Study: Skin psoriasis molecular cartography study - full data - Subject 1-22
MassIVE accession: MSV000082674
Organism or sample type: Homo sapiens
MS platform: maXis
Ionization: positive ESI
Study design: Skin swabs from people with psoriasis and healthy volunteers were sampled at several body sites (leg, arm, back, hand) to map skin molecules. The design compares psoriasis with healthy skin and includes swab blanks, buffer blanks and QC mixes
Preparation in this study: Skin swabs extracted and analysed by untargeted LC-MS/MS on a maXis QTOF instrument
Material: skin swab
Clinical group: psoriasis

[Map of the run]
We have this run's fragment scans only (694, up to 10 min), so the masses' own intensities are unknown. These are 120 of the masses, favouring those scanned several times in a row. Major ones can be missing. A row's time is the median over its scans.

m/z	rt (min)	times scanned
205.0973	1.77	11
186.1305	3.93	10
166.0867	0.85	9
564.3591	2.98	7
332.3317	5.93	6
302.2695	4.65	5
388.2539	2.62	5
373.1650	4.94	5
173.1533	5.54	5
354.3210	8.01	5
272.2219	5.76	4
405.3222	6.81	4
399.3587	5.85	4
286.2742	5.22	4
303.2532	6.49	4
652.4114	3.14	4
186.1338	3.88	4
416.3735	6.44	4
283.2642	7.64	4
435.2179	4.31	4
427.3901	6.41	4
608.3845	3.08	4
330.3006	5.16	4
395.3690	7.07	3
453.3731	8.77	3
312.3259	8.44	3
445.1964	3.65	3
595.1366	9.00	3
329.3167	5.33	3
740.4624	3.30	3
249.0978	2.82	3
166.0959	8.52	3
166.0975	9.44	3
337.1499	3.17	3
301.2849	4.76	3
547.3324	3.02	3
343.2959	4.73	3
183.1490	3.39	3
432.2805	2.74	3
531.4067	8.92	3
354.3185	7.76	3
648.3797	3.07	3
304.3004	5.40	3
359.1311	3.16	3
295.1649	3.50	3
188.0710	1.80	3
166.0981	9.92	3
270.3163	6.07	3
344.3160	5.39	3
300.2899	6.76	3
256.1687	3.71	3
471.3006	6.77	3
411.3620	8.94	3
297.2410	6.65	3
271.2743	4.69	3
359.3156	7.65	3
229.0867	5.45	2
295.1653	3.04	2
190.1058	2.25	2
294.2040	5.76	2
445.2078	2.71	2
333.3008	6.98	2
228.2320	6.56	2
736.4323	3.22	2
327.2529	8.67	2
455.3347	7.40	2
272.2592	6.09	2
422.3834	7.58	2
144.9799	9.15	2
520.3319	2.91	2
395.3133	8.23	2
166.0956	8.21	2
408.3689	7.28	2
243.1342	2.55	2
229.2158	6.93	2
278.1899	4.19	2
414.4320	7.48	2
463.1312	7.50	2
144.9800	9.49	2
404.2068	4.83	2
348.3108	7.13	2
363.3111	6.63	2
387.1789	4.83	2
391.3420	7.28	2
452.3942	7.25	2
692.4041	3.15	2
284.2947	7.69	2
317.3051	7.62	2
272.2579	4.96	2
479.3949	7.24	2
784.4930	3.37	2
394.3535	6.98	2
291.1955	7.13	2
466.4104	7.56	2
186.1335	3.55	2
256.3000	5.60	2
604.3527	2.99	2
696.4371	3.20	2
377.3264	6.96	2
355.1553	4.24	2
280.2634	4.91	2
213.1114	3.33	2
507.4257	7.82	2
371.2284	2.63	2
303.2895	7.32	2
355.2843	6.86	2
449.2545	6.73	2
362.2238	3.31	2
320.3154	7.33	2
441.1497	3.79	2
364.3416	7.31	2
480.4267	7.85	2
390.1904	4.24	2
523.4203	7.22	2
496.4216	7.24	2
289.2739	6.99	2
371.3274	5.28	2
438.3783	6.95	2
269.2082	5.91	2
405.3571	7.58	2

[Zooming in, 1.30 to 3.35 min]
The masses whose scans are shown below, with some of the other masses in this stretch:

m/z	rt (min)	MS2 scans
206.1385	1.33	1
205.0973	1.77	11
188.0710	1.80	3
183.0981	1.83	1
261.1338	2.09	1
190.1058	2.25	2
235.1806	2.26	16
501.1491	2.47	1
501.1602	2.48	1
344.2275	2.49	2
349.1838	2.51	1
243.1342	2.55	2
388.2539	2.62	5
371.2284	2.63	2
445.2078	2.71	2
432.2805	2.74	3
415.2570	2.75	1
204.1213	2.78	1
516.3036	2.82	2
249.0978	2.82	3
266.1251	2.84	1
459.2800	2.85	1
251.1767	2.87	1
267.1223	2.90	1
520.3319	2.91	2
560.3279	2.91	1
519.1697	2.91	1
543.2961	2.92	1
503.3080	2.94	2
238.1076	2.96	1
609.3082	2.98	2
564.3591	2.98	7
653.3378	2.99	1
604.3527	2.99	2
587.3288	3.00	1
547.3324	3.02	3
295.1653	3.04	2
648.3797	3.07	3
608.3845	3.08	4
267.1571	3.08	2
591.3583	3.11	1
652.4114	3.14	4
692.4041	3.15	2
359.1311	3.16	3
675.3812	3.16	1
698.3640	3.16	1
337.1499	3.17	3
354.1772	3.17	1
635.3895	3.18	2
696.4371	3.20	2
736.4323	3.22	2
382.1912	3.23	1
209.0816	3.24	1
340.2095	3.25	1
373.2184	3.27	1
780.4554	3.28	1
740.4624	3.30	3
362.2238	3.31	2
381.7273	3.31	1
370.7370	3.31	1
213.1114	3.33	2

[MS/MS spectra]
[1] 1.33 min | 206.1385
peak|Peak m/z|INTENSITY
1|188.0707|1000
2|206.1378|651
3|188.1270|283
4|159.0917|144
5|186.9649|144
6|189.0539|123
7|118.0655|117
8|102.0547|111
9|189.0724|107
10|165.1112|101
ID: Ion formula C9H20NO4+; adduct and structure open. This scan alone may not settle the call.

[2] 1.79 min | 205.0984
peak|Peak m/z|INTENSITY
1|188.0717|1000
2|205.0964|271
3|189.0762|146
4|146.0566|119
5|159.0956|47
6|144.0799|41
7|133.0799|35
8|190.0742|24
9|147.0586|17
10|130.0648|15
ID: [M+H]+ of C11H12N2O2, probably Tryptophan, NC(Cc1c[nH]c2ccccc12)C(=O)O. Class: Indoles and derivatives.
Chance of each structure for C11H12N2O2 [M+H]+:
  82% Tryptophan, NC(Cc1c[nH]c2ccccc12)C(=O)O
  18% not listed
Peaks:
  144.0799 C10H10N+ (CH3NO2 lost)
  188.0717 C11H10NO2+ (NH3 lost)
  205.0964 C11H13N2O2+ precursor

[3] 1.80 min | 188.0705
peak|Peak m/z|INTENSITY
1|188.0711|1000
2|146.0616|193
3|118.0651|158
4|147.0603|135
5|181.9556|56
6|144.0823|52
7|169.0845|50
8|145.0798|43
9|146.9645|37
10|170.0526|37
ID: Comes out with scan 2, and together they fit one molecule, C11H12N2O2, as [M+H]+ there and [M+H-NH3]+ here. That would make the ion C11H10NO2+.

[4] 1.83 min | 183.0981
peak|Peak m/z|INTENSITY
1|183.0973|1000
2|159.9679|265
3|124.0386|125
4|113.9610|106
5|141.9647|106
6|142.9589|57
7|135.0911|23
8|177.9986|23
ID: Tentative composition C6H11N6O+. This scan alone may not settle the call.

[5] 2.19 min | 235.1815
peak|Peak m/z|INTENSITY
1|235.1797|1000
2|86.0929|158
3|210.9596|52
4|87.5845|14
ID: Tentative composition C14H23N2O+. This scan alone may not settle the call.

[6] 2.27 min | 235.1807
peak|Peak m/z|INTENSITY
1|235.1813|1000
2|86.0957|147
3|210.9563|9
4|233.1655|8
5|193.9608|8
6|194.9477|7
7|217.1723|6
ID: Ion C14H23N2O+, likely [M+H]+ of C14H22N2O; structure open.
Peaks:
  86.0957 C5H12N+
  235.1813 C14H23N2O+ precursor

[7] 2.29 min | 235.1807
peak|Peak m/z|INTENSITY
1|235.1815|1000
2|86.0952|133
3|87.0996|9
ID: Ion C14H23N2O+, likely [M+H]+ of C14H22N2O; structure open. This scan alone may not settle the call.
Peaks:
  86.0952 C5H12N+
  235.1815 C14H23N2O+ precursor

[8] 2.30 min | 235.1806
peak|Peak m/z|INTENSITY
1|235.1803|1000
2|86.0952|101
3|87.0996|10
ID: Ion C14H23N2O+, likely [M+H]+ of C14H22N2O; structure open. This scan alone may not settle the call.
Peaks:
  86.0952 C5H12N+
  235.1803 C14H23N2O+ precursor

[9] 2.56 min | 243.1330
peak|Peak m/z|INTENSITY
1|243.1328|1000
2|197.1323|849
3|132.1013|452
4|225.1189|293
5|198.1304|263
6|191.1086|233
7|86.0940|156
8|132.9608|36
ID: Ion formula C11H19N2O4+; adduct and structure open. This scan alone may not settle the call.

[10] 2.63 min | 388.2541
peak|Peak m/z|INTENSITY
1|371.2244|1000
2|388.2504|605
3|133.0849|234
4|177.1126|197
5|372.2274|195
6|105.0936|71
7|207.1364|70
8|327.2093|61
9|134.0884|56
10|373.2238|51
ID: [M+NH4]+ of C16H34O9, probably Octaethylene glycol, OCCOCCOCCOCCOCCOCCOCCOCCO. This scan alone may not settle the call.
Chance of each structure for C16H34O9 [M+NH4]+:
  85% Octaethylene glycol, OCCOCCOCCOCCOCCOCCOCCOCCO
  15% not listed
Peaks:
  133.0849 C6H13O3+ from *CCOCCOCCO
  177.1126 C8H17O4+ from *CCOCCOCCOCCO
  207.1364 C13H19O2+
  371.2244 C16H35O9+ (NH3 lost)
  388.2504 C16H38NO9+ precursor

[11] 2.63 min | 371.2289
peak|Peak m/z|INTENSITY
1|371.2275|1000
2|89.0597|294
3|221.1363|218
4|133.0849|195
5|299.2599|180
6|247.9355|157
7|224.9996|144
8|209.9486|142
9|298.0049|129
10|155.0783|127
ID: Elutes with scan 10, and together they fit one molecule, C16H34O9, as [M+NH4]+ there and [M+H]+ here. That would make the ion C16H35O9+.

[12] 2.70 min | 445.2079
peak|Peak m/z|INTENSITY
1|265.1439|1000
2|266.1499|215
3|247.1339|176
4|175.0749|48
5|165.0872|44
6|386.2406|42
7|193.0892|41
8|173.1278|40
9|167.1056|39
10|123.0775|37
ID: [M+H]+ of C21H32O10; a weak lead is dihydrophaseic acid 4-O-glucoside, CC(C=CC1(O)C2(C)COC1(C)CC(OC1OC(CO)C(O)C(O)C1O)C2)=CC(=O)O or something close to it.
Peaks:
  175.0749 C11H11O2+
  247.1339 C15H19O3+
  265.1439 C15H21O4+

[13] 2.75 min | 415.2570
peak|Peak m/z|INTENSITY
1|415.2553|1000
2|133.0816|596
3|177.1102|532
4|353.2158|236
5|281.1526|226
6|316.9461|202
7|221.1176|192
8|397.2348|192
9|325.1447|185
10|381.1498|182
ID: Tentative composition C18H39O10+. This scan alone may not settle the call. Much of the strong signal is not assigned to this ion.

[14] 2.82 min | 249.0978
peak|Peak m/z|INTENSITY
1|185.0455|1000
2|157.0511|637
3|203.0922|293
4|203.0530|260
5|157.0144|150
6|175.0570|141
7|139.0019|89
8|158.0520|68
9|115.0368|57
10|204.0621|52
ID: Ion C10H17O7+, likely [M+H]+ of C10H16O7; structure open. This scan alone may not settle the call.
Chance of each structure for C10H16O7 [M+H]+:
  25% 5-ethoxy-3-ethoxycarbonyl-3-hydroxy-5-oxopentanoic acid, CCOC(=O)CC(O)(CC(=O)O)C(=O)OCC
  24% CCOC(=O)CC(O)(CC(=O)OCC)C(=O)O
  4% 2-ethoxy-2-(2-ethoxy-2-oxoethyl)butanedioic acid, CCOC(=O)CC(CC(=O)O)(OCC)C(=O)O
  47% not listed
Peaks:
  185.0455 C8H9O5+
  203.0922 C9H15O5+ (CH2O2 lost)

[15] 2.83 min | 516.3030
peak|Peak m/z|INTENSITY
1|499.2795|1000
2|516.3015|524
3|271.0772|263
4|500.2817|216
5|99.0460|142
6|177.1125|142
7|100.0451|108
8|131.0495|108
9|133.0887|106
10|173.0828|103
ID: Tentative composition C23H42N5O8+. This spectrum alone may not be enough to confirm it.
Peaks:
  131.0495 C9H7O+
  133.0887 C9H11N+•
  173.0828 C9H9N4+
  271.0772 C19H11O2+
  499.2795 C23H39N4O8+ (NH3 lost)
  516.3015 C23H42N5O8+ precursor

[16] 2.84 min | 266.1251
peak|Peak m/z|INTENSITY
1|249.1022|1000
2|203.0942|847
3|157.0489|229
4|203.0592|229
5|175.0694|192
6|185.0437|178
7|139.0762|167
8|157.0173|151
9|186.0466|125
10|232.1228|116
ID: Elutes with scan 14, and together they fit one molecule, C10H16O7, as [M+H]+ there and [M+NH4]+ here. So this ion is probably C10H20NO7+.

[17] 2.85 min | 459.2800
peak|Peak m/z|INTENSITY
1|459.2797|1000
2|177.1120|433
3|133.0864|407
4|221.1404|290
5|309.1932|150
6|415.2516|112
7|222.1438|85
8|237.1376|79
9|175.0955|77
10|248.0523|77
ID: Ion formula C20H43O11+; adduct and structure open. This scan alone may not settle the call.

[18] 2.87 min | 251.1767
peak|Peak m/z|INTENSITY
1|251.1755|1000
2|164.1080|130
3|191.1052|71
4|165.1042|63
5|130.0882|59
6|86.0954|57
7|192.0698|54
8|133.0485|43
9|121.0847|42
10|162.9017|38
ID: Tentative composition C14H23N2O2+. This scan alone may not settle the call.

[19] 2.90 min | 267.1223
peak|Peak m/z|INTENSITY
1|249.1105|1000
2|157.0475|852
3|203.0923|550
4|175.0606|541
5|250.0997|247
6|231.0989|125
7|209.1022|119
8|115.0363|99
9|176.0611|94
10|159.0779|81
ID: Tentative composition C14H19O5+. Another ion of the same compound would help confirm this.
Peaks:
  175.0606 C7H11O5+ (C7H8 lost)
  203.0923 C9H15O5+ (C5H4 lost)
  249.1105 C14H17O4+ (H2O lost)

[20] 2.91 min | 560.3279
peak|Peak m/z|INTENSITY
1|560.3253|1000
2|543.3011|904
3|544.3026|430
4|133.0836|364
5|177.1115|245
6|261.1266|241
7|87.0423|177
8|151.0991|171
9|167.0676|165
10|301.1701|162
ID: Tentative formulas, best first: C28H47N3NaO7+, score 0.14. Neutral losses: NH3 to 543.3011.

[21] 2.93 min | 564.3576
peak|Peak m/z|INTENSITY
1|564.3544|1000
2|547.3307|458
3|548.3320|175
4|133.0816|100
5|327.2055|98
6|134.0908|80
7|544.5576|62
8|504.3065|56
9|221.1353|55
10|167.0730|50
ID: Ion formula C24H54NO13+; adduct and structure open. This scan alone may not settle the call.

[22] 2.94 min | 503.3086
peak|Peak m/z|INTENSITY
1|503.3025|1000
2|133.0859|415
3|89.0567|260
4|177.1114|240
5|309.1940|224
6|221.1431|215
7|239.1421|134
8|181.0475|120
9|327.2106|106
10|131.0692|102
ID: [M+H]+ of C22H46O12, probably undecaethylene glycol, OCCOCCOCCOCCOCCOCCOCCOCCOCCOCCOCCO.

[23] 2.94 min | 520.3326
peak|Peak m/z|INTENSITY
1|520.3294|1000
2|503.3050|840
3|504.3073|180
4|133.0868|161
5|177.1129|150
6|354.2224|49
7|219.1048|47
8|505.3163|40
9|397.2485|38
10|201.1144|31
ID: Elutes with scan 22, and together they fit one molecule, C22H46O12, as [M+H]+ there and [M+NH4]+ here. [M+NH4]+ of C22H46O12, probably undecaethylene glycol, OCCOCCOCCOCCOCCOCCOCCOCCOCCOCCOCCO. Class: Organooxygen compounds.
Chance of each structure for C22H46O12 [M+NH4]+:
  83% undecaethylene glycol, OCCOCCOCCOCCOCCOCCOCCOCCOCCOCCOCCO
  17% not listed
Peaks:
  133.0868 C6H13O3+ from *CCOCCOCCO
  177.1129 C8H17O4+ from *CCOCCOCCOCCO
  503.3050 C22H47O12+ (NH3 lost)
  520.3294 C22H50NO12+ precursor

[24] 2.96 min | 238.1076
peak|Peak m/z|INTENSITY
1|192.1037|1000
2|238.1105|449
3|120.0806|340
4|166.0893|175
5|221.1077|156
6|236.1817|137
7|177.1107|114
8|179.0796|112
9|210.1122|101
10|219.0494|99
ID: Ion formula C12H16NO4+; adduct and structure open. This scan alone may not settle the call.

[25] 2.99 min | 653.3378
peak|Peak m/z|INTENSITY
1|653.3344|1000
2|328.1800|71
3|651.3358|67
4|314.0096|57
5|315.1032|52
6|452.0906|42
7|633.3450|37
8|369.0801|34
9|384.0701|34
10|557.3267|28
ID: Tentative composition C28H54NaO15+. Another ion of the same compound would help confirm this.

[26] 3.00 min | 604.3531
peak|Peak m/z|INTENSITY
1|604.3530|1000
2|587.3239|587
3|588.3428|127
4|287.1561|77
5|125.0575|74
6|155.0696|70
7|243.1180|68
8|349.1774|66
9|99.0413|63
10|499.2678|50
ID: Ion C26H54NO14+, likely [M+NH4]+ of C26H50O14; structure open. This scan alone may not settle the call.
Chance of each structure for C26H50O14 [M+NH4]+:
  8% OCCOCCOCCOCCOCCOC1COC2C(OCCOCCOCCOCCOCCO)COC12 (in silico)
  3% O=C(CCCCC(=O)OCCOCCOCCOCCOCCO)OCCOCCOCCOCCOCCO (in silico)
  89% not listed
Peaks:
  155.0696 C8H11O3+
  243.1180 C19H15+
  587.3239 C26H51O14+ (NH3 lost)
  604.3530 C26H54NO14+ precursor

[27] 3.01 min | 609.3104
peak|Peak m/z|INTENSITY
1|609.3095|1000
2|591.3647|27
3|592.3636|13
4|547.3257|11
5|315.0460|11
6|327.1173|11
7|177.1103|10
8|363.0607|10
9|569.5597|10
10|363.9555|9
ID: Elutes with scan 26, and the two masses fit one molecule, C26H50O14, as [M+NH4]+ there and [M+Na]+ here. That would make the ion C26H50NaO14+.

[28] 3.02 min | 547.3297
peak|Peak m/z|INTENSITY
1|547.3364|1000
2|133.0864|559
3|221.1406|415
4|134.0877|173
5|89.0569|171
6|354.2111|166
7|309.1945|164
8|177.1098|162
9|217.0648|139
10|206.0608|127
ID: [M+H]+ of C24H50O13, probably dodecaethylene glycol, OCCOCCOCCOCCOCCOCCOCCOCCOCCOCCOCCOCCO.

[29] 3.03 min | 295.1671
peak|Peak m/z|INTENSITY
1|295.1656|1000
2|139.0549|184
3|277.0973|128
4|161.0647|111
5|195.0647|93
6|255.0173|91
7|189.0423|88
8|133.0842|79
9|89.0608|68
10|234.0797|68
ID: Tentative composition C15H23N2O4+. This scan alone may not settle the call.

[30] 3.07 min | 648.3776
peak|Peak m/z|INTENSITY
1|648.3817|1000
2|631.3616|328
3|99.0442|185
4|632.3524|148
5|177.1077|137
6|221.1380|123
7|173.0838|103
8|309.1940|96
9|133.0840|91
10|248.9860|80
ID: Tentative composition C28H58NO15+. This scan alone may not settle the call.

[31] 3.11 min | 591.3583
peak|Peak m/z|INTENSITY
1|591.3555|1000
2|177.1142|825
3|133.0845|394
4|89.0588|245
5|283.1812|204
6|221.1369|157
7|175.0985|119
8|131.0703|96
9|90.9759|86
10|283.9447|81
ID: Ion formula C26H55O14+; adduct and structure open.

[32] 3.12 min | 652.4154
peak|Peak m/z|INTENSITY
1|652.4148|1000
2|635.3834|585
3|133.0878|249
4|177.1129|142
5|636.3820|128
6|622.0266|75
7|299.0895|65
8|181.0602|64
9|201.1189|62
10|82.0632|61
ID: Tentative composition C28H62NO15+. This scan alone may not settle the call.
Peaks:
  177.1129 C8H17O4+
  299.0895 C17H15O5+
  635.3834 C28H59O15+ (NH3 lost)
  636.3820 C27H58NO15+ (CH4 lost)
  652.4148 C28H62NO15+ precursor

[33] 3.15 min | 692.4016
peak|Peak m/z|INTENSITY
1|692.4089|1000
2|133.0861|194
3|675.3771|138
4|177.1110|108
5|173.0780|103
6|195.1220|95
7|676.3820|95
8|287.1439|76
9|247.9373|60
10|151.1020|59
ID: Neutral losses: NH3 to 675.3771.

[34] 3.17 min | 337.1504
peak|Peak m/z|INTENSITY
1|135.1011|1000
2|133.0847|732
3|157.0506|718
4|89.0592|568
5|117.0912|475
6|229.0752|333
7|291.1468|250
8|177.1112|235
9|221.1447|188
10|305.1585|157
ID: [M+H]+ of C14H24O9; best candidate, uncertain: CCOCCOCCOC(=O)CC(O)(CC(=O)OCC)C(=O)O. Class: Carboxylic acids and derivatives. This scan alone may not settle the call.
Chance of each structure for C14H24O9 [M+H]+:
  66% CCOCCOCCOC(=O)CC(O)(CC(=O)OCC)C(=O)O
  34% not listed
Peaks:
  89.0592 C4H9O2+
  117.0912 C6H13O2+
  133.0847 C6H13O3+
  135.1011 C6H15O3+
  157.0506 C7H9O4+
  177.1112 C8H17O4+

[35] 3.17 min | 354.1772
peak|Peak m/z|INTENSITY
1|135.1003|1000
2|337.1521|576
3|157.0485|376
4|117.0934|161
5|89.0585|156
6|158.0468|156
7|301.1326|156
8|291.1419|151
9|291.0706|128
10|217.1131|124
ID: Comes out with scan 34, and together they fit one molecule, C14H24O9, as [M+H]+ there and [M+NH4]+ here. Without that clue: Tentative formulas, best first: C18H25N3NaO3+, score 0.12. Neutral losses: NH3 to 337.1521. Fragments with one fitting formula: 135.1003 C6H15O3+, 89.0585 C4H9O2+. Possible markers: 89.0585 (polyethylene glycol unit).

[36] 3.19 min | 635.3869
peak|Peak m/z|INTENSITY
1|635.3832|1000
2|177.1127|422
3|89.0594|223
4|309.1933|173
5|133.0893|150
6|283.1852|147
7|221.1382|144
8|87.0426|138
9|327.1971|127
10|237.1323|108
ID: [M+H]+ of C28H58O15, probably HO-PEG14-OH, OCCOCCOCCOCCOCCOCCOCCOCCOCCOCCOCCOCCOCCOCCO.
Chance of each structure for C28H58O15 [M+H]+:
  83% HO-PEG14-OH, OCCOCCOCCOCCOCCOCCOCCOCCOCCOCCOCCOCCOCCOCCO
  17% not listed
Peaks:
  89.0594 C4H9O2+ from *CCOCCO
  177.1127 C8H17O4+ from *CCOCCOCCOCCO
  221.1382 C10H21O5+ from *CCOCCOCCOCCOCCO
  237.1323 C10H21O6+ from *OCCOCCOCCOCCOCCO
  327.1971 C21H27O3+
  635.3832 C28H59O15+ precursor

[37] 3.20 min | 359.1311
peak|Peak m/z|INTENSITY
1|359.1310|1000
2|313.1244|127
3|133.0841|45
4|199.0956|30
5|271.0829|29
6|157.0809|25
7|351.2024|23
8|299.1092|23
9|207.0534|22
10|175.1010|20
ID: Comes out with scan 34, and together they fit one molecule, C14H24O9, as [M+H]+ there and [M+Na]+ here. From this scan alone: Neutral losses: CH2O2 to 313.1244, C2H4O2 to 299.1092.

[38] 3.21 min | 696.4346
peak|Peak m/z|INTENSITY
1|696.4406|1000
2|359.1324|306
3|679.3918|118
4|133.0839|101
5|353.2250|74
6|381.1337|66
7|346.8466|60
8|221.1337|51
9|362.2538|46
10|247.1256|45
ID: Tentative composition C30H66NO16+. This scan alone may not settle the call.

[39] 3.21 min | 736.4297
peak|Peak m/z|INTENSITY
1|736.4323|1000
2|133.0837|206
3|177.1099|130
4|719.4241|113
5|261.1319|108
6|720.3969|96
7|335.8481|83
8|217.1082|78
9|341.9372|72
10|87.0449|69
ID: Fragments with one fitting formula: 87.0449 C4H7O2+.

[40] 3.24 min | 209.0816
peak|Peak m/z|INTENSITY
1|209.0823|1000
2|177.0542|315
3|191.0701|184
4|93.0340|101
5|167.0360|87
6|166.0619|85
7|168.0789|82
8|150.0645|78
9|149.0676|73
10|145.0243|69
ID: Ion C11H13O4+, likely [M+H]+ of C11H12O4; structure open.
Chance of each structure for C11H12O4 [M+H]+:
  19% Methyl ferulate, COC(=O)C=Cc1ccc(O)c(OC)c1
  81% not listed
Peaks:
  93.0340 C6H5O+
  166.0619 C9H10O3+•
  168.0789 C9H12O3+•
  177.0542 C10H9O3+ (CH4O lost)
  191.0701 C11H11O3+ (H2O lost)
  209.0823 C11H13O4+ precursor

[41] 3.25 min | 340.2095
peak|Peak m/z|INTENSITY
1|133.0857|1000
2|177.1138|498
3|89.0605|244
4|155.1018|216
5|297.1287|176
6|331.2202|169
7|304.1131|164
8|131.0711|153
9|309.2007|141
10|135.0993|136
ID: Tentative composition C16H31NNaO5+. Another ion of the same compound would help confirm this.
Peaks:
  89.0605 C4H9O2+
  131.0711 C6H11O3+
  133.0857 C6H13O3+
  177.1138 C11H15NO+•

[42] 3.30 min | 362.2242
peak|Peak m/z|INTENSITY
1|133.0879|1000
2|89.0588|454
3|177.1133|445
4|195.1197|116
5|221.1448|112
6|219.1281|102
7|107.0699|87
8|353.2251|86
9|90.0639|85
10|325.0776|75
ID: Fragments with one fitting formula: 107.0699 C4H11O3+, 89.0588 C4H9O2+. Possible markers: 89.0588 (polyethylene glycol unit).

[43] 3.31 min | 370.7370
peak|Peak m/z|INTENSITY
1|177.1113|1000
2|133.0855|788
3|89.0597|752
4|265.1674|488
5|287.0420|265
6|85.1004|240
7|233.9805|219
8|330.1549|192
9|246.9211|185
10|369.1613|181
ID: Fragments with one fitting formula: 89.0597 C4H9O2+, 85.1004 C6H13+. Possible markers: 89.0597 (polyethylene glycol unit).

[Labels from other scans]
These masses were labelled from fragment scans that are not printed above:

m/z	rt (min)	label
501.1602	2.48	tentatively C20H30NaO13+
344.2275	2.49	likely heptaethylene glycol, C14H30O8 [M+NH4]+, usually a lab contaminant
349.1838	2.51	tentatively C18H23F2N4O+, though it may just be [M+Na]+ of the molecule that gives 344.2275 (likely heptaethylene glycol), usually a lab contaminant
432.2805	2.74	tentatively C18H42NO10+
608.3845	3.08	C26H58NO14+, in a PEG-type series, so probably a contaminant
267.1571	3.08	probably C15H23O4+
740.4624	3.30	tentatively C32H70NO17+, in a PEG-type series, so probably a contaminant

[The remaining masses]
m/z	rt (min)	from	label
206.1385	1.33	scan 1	probably C9H20NO4+
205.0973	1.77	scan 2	likely Tryptophan, C11H12N2O2 [M+H]+
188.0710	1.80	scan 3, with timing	probably [M+H-NH3]+ of the molecule that gives 205.0973 (likely Tryptophan)
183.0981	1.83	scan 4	tentatively C6H11N6O+
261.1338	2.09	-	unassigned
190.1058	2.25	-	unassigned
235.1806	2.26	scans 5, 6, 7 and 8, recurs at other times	probably C14H22N2O [M+H]+ (perhaps background, or a peak's tail)
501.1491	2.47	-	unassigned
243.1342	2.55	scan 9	probably C11H19N2O4+
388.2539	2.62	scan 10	likely Octaethylene glycol, C16H34O9 [M+NH4]+, usually a lab contaminant
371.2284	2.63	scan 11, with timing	probably [M+H]+ of the molecule that gives 388.2539 (likely Octaethylene glycol), usually a lab contaminant
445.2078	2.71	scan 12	tentatively dihydrophaseic acid 4-O-glucoside or an isomer, C21H32O10 [M+H]+
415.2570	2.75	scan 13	tentatively C18H39O10+ (the spectrum may be mixed), in a PEG-type series, so probably a contaminant
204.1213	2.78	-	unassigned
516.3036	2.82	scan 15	tentatively C23H42N5O8+
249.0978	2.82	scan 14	probably C10H16O7 [M+H]+
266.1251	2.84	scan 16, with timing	probably [M+NH4]+ of the molecule that gives 249.0978 (C10H16O7)
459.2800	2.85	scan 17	probably C20H43O11+, in a PEG-type series, so probably a contaminant
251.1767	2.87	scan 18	tentatively C14H23N2O2+
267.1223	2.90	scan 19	tentatively C14H19O5+
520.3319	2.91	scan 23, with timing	probably [M+NH4]+ of the molecule that gives 503.3080 (likely undecaethylene glycol), usually a lab contaminant
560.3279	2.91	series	probably a PEG-type polymer or detergent, one of a series with steps of C2H4O
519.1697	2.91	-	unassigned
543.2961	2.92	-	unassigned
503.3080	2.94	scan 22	likely undecaethylene glycol, C22H46O12 [M+H]+, usually a lab contaminant
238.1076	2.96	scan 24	probably C12H16NO4+
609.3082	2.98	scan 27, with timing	probably [M+Na]+ of the molecule that gives 604.3527 (C26H50O14), in a PEG-type series, so probably a contaminant
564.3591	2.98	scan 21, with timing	probably [M+NH4]+ of the molecule that gives 547.3324 (likely dodecaethylene glycol), usually a lab contaminant
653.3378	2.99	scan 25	tentatively C28H54NaO15+
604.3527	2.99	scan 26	probably C26H50O14 [M+NH4]+, in a PEG-type series, so probably a contaminant
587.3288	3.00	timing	probably [M+H]+ of the molecule that gives 604.3527 (C26H50O14), in a PEG-type series, so probably a contaminant
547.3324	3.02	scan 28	likely dodecaethylene glycol, C24H50O13 [M+H]+, usually a lab contaminant
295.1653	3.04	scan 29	tentatively C15H23N2O4+
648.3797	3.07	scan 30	tentatively C28H58NO15+, in a PEG-type series, so probably a contaminant
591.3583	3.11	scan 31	probably C26H55O14+, in a PEG-type series, so probably a contaminant
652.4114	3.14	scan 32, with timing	probably [M+NH4]+ of the molecule that gives 635.3895 (likely HO-PEG14-OH), usually a lab contaminant
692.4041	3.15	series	probably a PEG-type polymer or detergent, one of a series with steps of C2H4O
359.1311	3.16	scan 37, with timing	probably [M+Na]+ of the molecule that gives 337.1499 (tentatively CCOCCOCCOC(=O)CC(O)(CC(=O)OCC)C(=O)O)
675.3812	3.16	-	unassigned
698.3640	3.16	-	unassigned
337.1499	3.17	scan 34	tentatively CCOCCOCCOC(=O)CC(O)(CC(=O)OCC)C(=O)O, C14H24O9 [M+H]+
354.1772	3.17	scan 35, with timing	probably [M+NH4]+ of the molecule that gives 337.1499 (tentatively CCOCCOCCOC(=O)CC(O)(CC(=O)OCC)C(=O)O)
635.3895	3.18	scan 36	likely HO-PEG14-OH, C28H58O15 [M+H]+, usually a lab contaminant
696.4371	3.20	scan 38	tentatively C30H66NO16+, in a PEG-type series, so probably a contaminant
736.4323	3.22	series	probably a PEG-type polymer or detergent, one of a series with steps of C2H4O
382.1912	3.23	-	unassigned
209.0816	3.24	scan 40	probably C11H12O4 [M+H]+
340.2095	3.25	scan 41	tentatively C16H31NNaO5+
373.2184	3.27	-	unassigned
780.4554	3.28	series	probably a PEG-type polymer or detergent, one of a series with steps of C2H4O
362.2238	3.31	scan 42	unassigned
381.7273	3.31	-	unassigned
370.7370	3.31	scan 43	unassigned
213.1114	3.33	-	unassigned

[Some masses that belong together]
- At 1.77 min, 2 masses probably come from one molecule, likely Tryptophan (C11H12N2O2): 205.0973 [M+H]+ and 188.0710 [M+H-NH3]+.
- At 2.62 min, 2 masses probably come from one molecule, likely Octaethylene glycol (C16H34O9), usually a lab contaminant: 388.2539 [M+NH4]+ and 371.2284 [M+H]+.
- At 2.82 min, 2 masses probably come from one molecule, C10H16O7: 249.0978 [M+H]+ and 266.1251 [M+NH4]+.
- At 2.94 min, 2 masses probably come from one molecule, likely undecaethylene glycol (C22H46O12), usually a lab contaminant: 503.3080 [M+H]+ and 520.3319 [M+NH4]+.
- At 2.99 min, 3 masses probably come from one molecule, C26H50O14, in a PEG-type series, so probably a contaminant: 604.3527 [M+NH4]+, 587.3288 [M+H]+ and 609.3082 [M+Na]+.
- At 3.02 min, 2 masses probably come from one molecule, likely dodecaethylene glycol (C24H50O13), usually a lab contaminant: 547.3324 [M+H]+ and 564.3591 [M+NH4]+.
- At 3.17 min, 3 masses probably come from one molecule, tentatively CCOCCOCCOC(=O)CC(O)(CC(=O)OCC)C(=O)O (C14H24O9): 337.1499 [M+H]+, 359.1311 [M+Na]+ and 354.1772 [M+NH4]+.
- At 3.18 min, 2 masses probably come from one molecule, likely HO-PEG14-OH (C28H58O15), usually a lab contaminant: 635.3895 [M+H]+ and 652.4114 [M+NH4]+.